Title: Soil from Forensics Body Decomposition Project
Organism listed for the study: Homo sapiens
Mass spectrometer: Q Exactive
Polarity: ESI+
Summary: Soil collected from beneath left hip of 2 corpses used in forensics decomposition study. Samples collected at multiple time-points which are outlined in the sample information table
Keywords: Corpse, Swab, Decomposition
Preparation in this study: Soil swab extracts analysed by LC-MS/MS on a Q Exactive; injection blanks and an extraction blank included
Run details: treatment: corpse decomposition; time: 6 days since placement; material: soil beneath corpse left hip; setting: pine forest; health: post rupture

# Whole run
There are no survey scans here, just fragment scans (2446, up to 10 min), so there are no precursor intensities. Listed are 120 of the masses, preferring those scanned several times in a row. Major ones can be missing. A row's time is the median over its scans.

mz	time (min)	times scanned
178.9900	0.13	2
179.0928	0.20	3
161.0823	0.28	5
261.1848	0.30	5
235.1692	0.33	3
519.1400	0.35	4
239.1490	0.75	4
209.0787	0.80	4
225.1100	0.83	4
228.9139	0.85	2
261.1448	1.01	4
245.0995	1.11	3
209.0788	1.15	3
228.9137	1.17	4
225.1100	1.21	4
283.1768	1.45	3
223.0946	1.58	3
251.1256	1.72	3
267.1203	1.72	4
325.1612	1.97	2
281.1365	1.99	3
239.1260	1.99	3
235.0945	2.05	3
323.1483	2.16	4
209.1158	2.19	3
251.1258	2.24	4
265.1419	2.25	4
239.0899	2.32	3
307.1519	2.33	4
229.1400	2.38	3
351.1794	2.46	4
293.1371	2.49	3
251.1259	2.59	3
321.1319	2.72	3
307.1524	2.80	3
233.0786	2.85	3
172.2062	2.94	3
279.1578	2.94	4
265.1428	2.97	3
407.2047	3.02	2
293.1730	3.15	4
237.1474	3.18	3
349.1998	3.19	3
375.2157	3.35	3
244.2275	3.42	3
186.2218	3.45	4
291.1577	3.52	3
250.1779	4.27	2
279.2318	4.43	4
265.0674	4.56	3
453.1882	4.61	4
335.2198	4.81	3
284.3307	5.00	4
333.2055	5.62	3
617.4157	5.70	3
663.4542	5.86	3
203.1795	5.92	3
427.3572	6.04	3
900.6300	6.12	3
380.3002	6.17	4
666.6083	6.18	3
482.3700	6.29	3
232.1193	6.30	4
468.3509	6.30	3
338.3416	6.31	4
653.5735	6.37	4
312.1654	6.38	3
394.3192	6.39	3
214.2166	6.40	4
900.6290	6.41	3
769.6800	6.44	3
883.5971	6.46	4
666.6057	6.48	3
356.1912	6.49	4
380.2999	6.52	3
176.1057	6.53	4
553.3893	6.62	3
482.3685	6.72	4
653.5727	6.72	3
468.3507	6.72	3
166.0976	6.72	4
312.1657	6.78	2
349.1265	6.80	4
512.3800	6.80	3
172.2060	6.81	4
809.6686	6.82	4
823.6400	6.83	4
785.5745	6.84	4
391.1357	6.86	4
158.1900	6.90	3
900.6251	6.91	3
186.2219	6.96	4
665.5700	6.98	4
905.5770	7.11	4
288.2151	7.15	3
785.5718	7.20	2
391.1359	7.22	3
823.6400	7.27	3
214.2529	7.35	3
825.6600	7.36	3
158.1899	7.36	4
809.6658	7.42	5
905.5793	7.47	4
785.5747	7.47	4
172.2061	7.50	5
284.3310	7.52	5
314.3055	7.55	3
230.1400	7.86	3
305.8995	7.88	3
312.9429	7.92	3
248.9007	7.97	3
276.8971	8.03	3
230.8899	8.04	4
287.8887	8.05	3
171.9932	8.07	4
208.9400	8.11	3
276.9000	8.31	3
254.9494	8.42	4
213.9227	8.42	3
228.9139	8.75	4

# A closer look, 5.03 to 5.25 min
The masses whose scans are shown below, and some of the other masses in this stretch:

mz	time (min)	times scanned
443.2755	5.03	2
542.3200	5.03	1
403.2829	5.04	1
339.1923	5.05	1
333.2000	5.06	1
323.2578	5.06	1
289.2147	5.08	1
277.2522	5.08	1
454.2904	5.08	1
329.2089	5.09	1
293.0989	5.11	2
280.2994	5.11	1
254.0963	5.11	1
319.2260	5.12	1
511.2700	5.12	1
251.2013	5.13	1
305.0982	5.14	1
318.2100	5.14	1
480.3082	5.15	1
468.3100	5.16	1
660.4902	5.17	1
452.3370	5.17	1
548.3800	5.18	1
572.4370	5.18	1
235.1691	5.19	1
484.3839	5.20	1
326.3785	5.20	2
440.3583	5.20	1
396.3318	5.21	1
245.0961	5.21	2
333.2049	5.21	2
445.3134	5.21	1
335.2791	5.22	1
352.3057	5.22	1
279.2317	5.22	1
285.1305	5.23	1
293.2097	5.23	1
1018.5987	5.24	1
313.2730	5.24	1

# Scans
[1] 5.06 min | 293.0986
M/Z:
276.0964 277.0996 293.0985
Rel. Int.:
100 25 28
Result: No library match. Candidate ion formulas, none certain: C19H17OS+ 0.24.

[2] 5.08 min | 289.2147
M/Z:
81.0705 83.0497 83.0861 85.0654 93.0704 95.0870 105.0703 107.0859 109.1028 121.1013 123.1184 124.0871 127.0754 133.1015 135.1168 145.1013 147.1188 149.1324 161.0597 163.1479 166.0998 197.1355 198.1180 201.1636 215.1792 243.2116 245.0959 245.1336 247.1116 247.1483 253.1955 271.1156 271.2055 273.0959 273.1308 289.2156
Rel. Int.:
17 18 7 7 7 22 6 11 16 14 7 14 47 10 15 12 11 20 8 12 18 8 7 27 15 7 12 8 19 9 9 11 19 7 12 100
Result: Ion formula C19H29O2+; adduct and structure open. Confidence 1.00.
Peaks:
  81.0705 C6H9+
  83.0497 C5H7O+
  83.0861 C6H11+
  85.0654 C5H9O+
  93.0704 C7H9+
  105.0703 C8H9+
  107.0859 C8H11+
  121.1013 C9H13+
  127.0754 C7H11O2+
  133.1015 C10H13+
  135.1168 C10H15+
  145.1013 C11H13+
  149.1324 C11H17+
  161.0597 C10H9O2+
  163.1479 C12H19+
  166.0998 C10H14O2+•
  201.1636 C15H21+ loss of C4H8O2
  215.1792 C16H23+ loss of C3H6O2
  243.2116 C18H27+ loss of CH2O2
  253.1955 C19H25+ loss of 2 H2O
  271.2055 C19H27O+ loss of H2O
  289.2156 C19H29O2+ (precursor)

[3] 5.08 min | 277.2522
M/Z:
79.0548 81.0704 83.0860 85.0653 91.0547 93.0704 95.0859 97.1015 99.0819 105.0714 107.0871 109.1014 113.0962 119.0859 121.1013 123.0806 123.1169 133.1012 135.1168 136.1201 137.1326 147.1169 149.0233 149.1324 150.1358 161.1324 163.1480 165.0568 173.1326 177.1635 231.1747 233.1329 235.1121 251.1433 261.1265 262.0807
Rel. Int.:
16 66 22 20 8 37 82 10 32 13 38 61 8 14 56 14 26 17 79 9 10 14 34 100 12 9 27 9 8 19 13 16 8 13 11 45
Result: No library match. Candidate ion formulas, none certain: C19H33O+ 0.56. If C19H33O+: assigned product ions: 177.1635 C13H21+, 163.1480 C12H19+, 161.1324 C12H17+, 149.1324 C11H17+, 147.1169 C11H15+, 137.1326 C10H17+, 135.1168 C10H15+, 133.1012 C10H13+, 123.1169 C9H15+, 123.0806 C8H11O+, 121.1013 C9H13+, 119.0859 C9H11+, 113.0962 C7H13O+, 109.1014 C8H13+, 97.1015 C7H13+, 95.0859 C7H11+, 93.0704 C7H9+, 91.0547 C7H7+, 85.0653 C5H9O+, 83.0860 C6H11+, 81.0704 C6H9+, 79.0548 C6H7+.

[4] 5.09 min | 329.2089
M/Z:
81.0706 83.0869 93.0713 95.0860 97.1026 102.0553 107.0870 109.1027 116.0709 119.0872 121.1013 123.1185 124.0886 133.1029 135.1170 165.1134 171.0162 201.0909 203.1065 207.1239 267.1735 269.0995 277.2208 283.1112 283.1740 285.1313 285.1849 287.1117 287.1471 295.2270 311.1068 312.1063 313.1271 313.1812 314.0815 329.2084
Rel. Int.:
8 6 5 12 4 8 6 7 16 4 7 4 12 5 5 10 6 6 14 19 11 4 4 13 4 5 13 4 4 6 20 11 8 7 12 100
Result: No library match. Formula: undetermined. Small ions: 135.1170 C10H15+, 121.1013 C9H13+, 116.0709 C5H10NO2+, 102.0553 C4H8NO2+, 95.0860 C7H11+, 81.0706 C6H9+.

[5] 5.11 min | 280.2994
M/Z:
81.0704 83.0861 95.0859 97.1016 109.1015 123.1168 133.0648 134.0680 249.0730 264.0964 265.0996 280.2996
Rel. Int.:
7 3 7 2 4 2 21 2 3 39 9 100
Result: Best ion formula, uncertain: C19H38N+.

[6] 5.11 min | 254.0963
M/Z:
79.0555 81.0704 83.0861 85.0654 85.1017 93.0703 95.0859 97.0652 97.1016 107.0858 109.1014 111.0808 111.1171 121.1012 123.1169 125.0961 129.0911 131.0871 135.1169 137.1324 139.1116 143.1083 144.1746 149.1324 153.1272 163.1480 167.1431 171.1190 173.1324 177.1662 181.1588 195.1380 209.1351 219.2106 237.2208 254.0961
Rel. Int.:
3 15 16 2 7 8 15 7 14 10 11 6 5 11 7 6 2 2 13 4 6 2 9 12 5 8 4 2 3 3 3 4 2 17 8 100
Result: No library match. Formula: undetermined. Small ions: 135.1169 C10H15+, 123.1169 C9H15+, 121.1012 C9H13+, 111.1171 C8H15+, 109.1014 C8H13+, 107.0858 C8H11+, 97.1016 C7H13+, 95.0859 C7H11+, 93.0703 C7H9+, 85.1017 C6H13+, 85.0654 C5H9O+, 83.0861 C6H11+, 81.0704 C6H9+.

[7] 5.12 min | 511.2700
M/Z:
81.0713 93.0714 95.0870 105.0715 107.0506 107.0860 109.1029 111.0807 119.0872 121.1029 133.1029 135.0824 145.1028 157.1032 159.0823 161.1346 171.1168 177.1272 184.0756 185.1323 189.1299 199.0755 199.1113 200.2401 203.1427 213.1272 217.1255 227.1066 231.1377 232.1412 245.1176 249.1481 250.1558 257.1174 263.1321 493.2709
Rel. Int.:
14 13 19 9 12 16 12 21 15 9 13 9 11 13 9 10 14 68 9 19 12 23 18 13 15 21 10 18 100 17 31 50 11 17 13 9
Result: Likely formula C30H38O7 ([M+H]+, ion C30H39O7+). Confidence 0.93.
Peaks:
  107.0860 C8H11+
  111.0807 C7H11O+
  171.1168 C13H15+
  177.1272 C12H17O+
  185.1323 C14H17+
  199.0755 C13H11O2+
  199.1113 C14H15O+
  203.1427 C14H19O+
  213.1272 C15H17O+
  227.1066 C15H15O2+
  231.1377 C15H19O2+
  245.1176 C15H17O3+
  249.1481 C15H21O3+
  250.1558 C15H22O3+•
  257.1174 C16H17O3+

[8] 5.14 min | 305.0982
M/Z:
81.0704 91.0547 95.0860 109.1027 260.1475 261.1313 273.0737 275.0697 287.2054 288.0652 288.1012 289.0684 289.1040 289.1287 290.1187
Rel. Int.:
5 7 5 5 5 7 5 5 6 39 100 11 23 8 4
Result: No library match. Formula: undetermined. Small ions: 91.0547 C7H7+, 81.0704 C6H9+.

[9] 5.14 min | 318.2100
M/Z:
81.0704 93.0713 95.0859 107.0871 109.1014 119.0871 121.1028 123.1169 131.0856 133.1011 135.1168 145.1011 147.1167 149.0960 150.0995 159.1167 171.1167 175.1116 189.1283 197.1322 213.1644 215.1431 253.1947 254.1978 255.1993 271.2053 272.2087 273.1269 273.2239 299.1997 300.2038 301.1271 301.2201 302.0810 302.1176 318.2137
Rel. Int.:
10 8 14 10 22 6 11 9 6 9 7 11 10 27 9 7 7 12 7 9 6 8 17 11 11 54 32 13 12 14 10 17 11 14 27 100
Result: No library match. Formula: undetermined. Small ions: 123.1169 C9H15+, 109.1014 C8H13+, 95.0859 C7H11+, 81.0704 C6H9+.

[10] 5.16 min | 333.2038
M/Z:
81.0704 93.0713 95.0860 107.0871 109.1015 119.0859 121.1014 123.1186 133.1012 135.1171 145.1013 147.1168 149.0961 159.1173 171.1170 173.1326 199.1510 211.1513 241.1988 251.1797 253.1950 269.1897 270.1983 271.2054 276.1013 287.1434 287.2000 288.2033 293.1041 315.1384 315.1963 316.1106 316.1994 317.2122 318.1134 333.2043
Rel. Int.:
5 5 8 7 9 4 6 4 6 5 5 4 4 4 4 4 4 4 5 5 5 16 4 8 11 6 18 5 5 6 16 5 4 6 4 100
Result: Likely formula C20H28O4 ([M+H]+, ion C20H29O4+). Confidence 0.91.
Peaks:
  81.0704 C6H9+
  95.0860 C7H11+
  109.1015 C8H13+
  119.0859 C9H11+
  121.1014 C9H13+
  133.1012 C10H13+
  135.1171 C10H15+
  145.1013 C11H13+
  147.1168 C11H15+
  149.0961 C10H13O+
  159.1173 C12H15+
  171.1170 C13H15+
  173.1326 C13H17+
  251.1797 C19H23+
  253.1950 C19H25+ loss of CH4O4
  269.1897 C19H25O+ loss of CH2O2 + H2O
  270.1983 C19H26O+•
  271.2054 C19H27O+ loss of CH2O3
  287.2000 C19H27O2+ loss of CH2O2
  315.1963 C20H27O3+ loss of H2O
  333.2043 C20H29O4+ (precursor)

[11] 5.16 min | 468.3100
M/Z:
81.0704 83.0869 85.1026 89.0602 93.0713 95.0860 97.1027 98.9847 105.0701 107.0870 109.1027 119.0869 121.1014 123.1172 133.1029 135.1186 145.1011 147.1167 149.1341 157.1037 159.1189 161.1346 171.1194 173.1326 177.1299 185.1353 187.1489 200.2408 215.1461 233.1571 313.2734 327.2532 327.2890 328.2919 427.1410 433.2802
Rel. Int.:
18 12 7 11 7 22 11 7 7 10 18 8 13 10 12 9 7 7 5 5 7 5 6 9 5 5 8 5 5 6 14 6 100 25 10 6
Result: lysophosphatidylethanolamine; LPE 17:0; C22H46NO7P; [M+H]+.
Peaks:
  81.0704 C6H9+
  89.0602 C4H9O2+
  95.0860 C7H11+
  98.9847 H4O4P+
  105.0701 C8H9+
  121.1014 C9H13+
  123.1172 C9H15+
  145.1011 C11H13+
  147.1167 C11H15+
  173.1326 C13H17+
  187.1489 C14H19+
  313.2734 C19H37O3+
  327.2532 C19H35O4+
  327.2890 C20H39O3+

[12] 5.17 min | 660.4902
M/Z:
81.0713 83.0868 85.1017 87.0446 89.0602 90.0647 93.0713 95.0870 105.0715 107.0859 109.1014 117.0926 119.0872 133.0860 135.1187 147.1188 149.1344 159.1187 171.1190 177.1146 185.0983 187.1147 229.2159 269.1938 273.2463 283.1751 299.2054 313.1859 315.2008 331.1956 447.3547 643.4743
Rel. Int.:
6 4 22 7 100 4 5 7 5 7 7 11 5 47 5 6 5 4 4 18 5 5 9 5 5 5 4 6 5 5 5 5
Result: Best ion formula, uncertain: C32H70NO12+. This spectrum alone may not be enough to confirm it. Confidence 0.67.
Peaks:
  85.1017 C6H13+
  87.0446 C4H7O2+
  89.0602 C4H9O2+
  107.0859 C8H11+
  109.1014 C8H13+
  133.0860 C6H13O3+
  177.1146 C11H15NO+•
  229.2159 C14H29O2+
  283.1751 C12H27O7+
  313.1859 C13H29O8+
Candidates for C32H66O12 [M+NH4]+, with the chance of each:
  CCCCCCCCOCC(C)OCC(C)OCCOCCOCCOCCOCCOCCOCCOCCOCCO (in silico): 0.10
  not listed: 0.90

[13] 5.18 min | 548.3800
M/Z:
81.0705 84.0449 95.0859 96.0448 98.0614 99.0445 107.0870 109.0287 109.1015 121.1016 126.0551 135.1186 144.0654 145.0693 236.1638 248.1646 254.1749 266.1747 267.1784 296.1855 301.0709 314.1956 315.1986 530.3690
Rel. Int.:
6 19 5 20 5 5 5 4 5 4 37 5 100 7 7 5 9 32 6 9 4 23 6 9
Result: Likely formula C28H53NO9 ([M+H]+, ion C28H54NO9+). Confidence 0.96.
Peaks:
  81.0705 C6H9+
  84.0449 C4H6NO+
  95.0859 C7H11+
  96.0448 C5H6NO+
  99.0445 C5H7O2+
  109.0287 C6H5O2+
  109.1015 C8H13+
  121.1016 C9H13+
  126.0551 C6H8NO2+
  144.0654 C6H10NO3+
  236.1638 C14H22NO2+
  248.1646 C15H22NO2+
  254.1749 C14H24NO3+
  266.1747 C15H24NO3+
  296.1855 C16H26NO4+
  314.1956 C16H28NO5+
  530.3690 C28H52NO8+ loss of H2O

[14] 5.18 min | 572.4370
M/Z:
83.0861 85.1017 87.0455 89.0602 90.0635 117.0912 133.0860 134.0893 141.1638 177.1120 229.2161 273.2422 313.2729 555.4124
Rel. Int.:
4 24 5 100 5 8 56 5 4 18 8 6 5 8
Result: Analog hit: Polidocanol | CCCCCCCCCCCCOCCOCCOCCOCCOCCOCCOCCOCCOCCO | [M+NH4]+ | delta -28.0313 | -C2H4. Formula C28H58O10, [M+NH4]+. The scaffold is a hypothesis.
Peaks:
  83.0861 C6H11+
  85.1017 C6H13+
  89.0602 C4H9O2+
  117.0912 C6H13O2+
  133.0860 C6H13O3+
  141.1638 C10H21+
  177.1120 C8H17O4+
  229.2161 C14H29O2+
  273.2422 C16H33O3+
  555.4124 C28H59O10+ loss of NH3

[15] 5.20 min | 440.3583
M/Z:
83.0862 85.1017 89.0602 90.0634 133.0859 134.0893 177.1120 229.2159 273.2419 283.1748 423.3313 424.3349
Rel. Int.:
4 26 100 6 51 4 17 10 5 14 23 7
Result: Likely formula C22H46O7 ([M+NH4]+, ion C22H50NO7+). Confidence 1.00.
Peaks:
  83.0862 C6H11+
  85.1017 C6H13+
  89.0602 C4H9O2+
  133.0859 C6H13O3+
  177.1120 C8H17O4+
  229.2159 C14H29O2+
  283.1748 C12H27O7+
  423.3313 C22H47O7+ loss of NH3
Candidates for C22H46O7 [M+NH4]+, with the chance of each:
  CCCCCCCCCCOCCOCCOCCOCCOCCOCCO: 0.45
  CC(C)CCCCCCCOCCOCCOCCOCCOCCOCCO: 0.06
  not listed: 0.49

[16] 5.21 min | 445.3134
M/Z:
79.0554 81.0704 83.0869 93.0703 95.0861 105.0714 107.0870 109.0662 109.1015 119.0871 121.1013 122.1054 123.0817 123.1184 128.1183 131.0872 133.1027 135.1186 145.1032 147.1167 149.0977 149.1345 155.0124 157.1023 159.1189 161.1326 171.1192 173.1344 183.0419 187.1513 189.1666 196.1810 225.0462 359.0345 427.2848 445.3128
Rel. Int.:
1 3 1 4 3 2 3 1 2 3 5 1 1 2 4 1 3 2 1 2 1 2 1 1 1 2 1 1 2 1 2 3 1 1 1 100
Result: Elutes with scan 15, and the two masses fit one molecule, C22H46O7, as [M+NH4]+ there and [M+Na]+ here. That would make the ion C22H46NaO7+.

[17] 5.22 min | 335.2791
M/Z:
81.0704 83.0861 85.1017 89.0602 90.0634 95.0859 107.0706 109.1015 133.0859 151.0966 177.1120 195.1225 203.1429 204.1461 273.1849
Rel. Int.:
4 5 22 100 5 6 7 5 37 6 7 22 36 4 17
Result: Likely formula C18H38O5 ([M+H]+, ion C18H39O5+). Confidence 0.94.
Peaks:
  81.0704 C6H9+
  83.0861 C6H11+
  85.1017 C6H13+
  95.0859 C7H11+
  107.0706 C4H11O3+
  109.1015 C8H13+
  151.0966 C6H15O4+
  195.1225 C8H19O5+

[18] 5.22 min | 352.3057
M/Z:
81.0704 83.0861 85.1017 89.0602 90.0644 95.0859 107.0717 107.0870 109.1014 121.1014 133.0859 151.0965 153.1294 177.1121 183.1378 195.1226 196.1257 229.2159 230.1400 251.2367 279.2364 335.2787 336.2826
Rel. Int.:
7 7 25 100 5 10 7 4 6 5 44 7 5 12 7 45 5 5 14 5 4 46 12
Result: Appears at about the same time as scan 17, and together they fit one molecule, C18H38O5, as [M+H]+ there and [M+NH4]+ here. The ion is then C18H42NO5+.
Peaks:
  81.0704 C6H9+
  83.0861 C6H11+
  85.1017 C6H13+
  95.0859 C7H11+
  109.1014 C8H13+
  121.1014 C9H13+
  151.0965 C6H15O4+
  183.1378 C11H19O2+
  195.1226 C8H19O5+
  251.2367 C17H31O+
  335.2787 C18H39O5+ loss of NH3
Candidates for C18H38O5 [M+NH4]+, with the chance of each:
  2-[2-[2-(2-decoxyethoxy)ethoxy]ethoxy]ethanol, CCCCCCCCCCOCCOCCOCCOCCO: 0.37
  2-[2-[2-[2-(8-methylnonoxy)ethoxy]ethoxy]ethoxy]ethanol, CC(C)CCCCCCCOCCOCCOCCOCCO: 0.05
  not listed: 0.58

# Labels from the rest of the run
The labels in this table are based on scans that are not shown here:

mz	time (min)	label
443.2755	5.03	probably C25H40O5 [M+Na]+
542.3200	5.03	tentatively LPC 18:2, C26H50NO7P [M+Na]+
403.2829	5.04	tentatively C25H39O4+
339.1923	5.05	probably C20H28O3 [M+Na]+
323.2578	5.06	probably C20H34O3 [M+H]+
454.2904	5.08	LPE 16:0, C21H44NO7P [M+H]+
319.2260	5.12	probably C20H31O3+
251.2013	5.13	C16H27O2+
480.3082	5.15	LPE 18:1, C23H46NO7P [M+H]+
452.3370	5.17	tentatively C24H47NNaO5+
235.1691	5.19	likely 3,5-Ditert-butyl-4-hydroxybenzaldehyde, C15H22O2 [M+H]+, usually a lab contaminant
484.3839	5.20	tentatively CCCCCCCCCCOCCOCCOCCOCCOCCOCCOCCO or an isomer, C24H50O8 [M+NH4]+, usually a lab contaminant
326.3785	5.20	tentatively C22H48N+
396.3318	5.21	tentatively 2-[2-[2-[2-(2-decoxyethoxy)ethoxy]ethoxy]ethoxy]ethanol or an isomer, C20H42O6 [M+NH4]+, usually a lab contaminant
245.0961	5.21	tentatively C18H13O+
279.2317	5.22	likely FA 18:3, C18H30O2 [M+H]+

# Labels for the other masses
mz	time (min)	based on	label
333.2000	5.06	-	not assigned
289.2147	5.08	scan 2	C19H29O2+
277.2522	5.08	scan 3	not assigned
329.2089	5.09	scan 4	not assigned
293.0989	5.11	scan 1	not assigned
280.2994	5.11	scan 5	tentatively C19H38N+
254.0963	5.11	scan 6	not assigned
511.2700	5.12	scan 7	probably C30H38O7 [M+H]+
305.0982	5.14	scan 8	not assigned
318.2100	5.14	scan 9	not assigned
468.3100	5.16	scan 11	LPE 17:0, C22H46NO7P [M+H]+
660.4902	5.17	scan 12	tentatively C32H70NO12+
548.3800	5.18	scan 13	probably C28H53NO9 [M+H]+
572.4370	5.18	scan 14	probably C28H58O10 [M+NH4]+
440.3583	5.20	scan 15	probably C22H46O7 [M+NH4]+
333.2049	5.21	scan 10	probably C20H28O4 [M+H]+
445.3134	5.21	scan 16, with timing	probably [M+Na]+ of the molecule that gives 440.3583 (C22H46O7)
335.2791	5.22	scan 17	probably C18H38O5 [M+H]+
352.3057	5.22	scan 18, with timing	probably [M+NH4]+ of the molecule that gives 335.2791 (C18H38O5)
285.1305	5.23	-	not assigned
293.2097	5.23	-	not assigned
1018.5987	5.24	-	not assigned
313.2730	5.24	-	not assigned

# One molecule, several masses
- At 5.20 min, 2 masses probably come from one molecule, C22H46O7: 440.3583 [M+NH4]+ and 445.3134 [M+Na]+.
- At 5.22 min, 2 masses probably come from one molecule, C18H38O5: 335.2791 [M+H]+ and 352.3057 [M+NH4]+.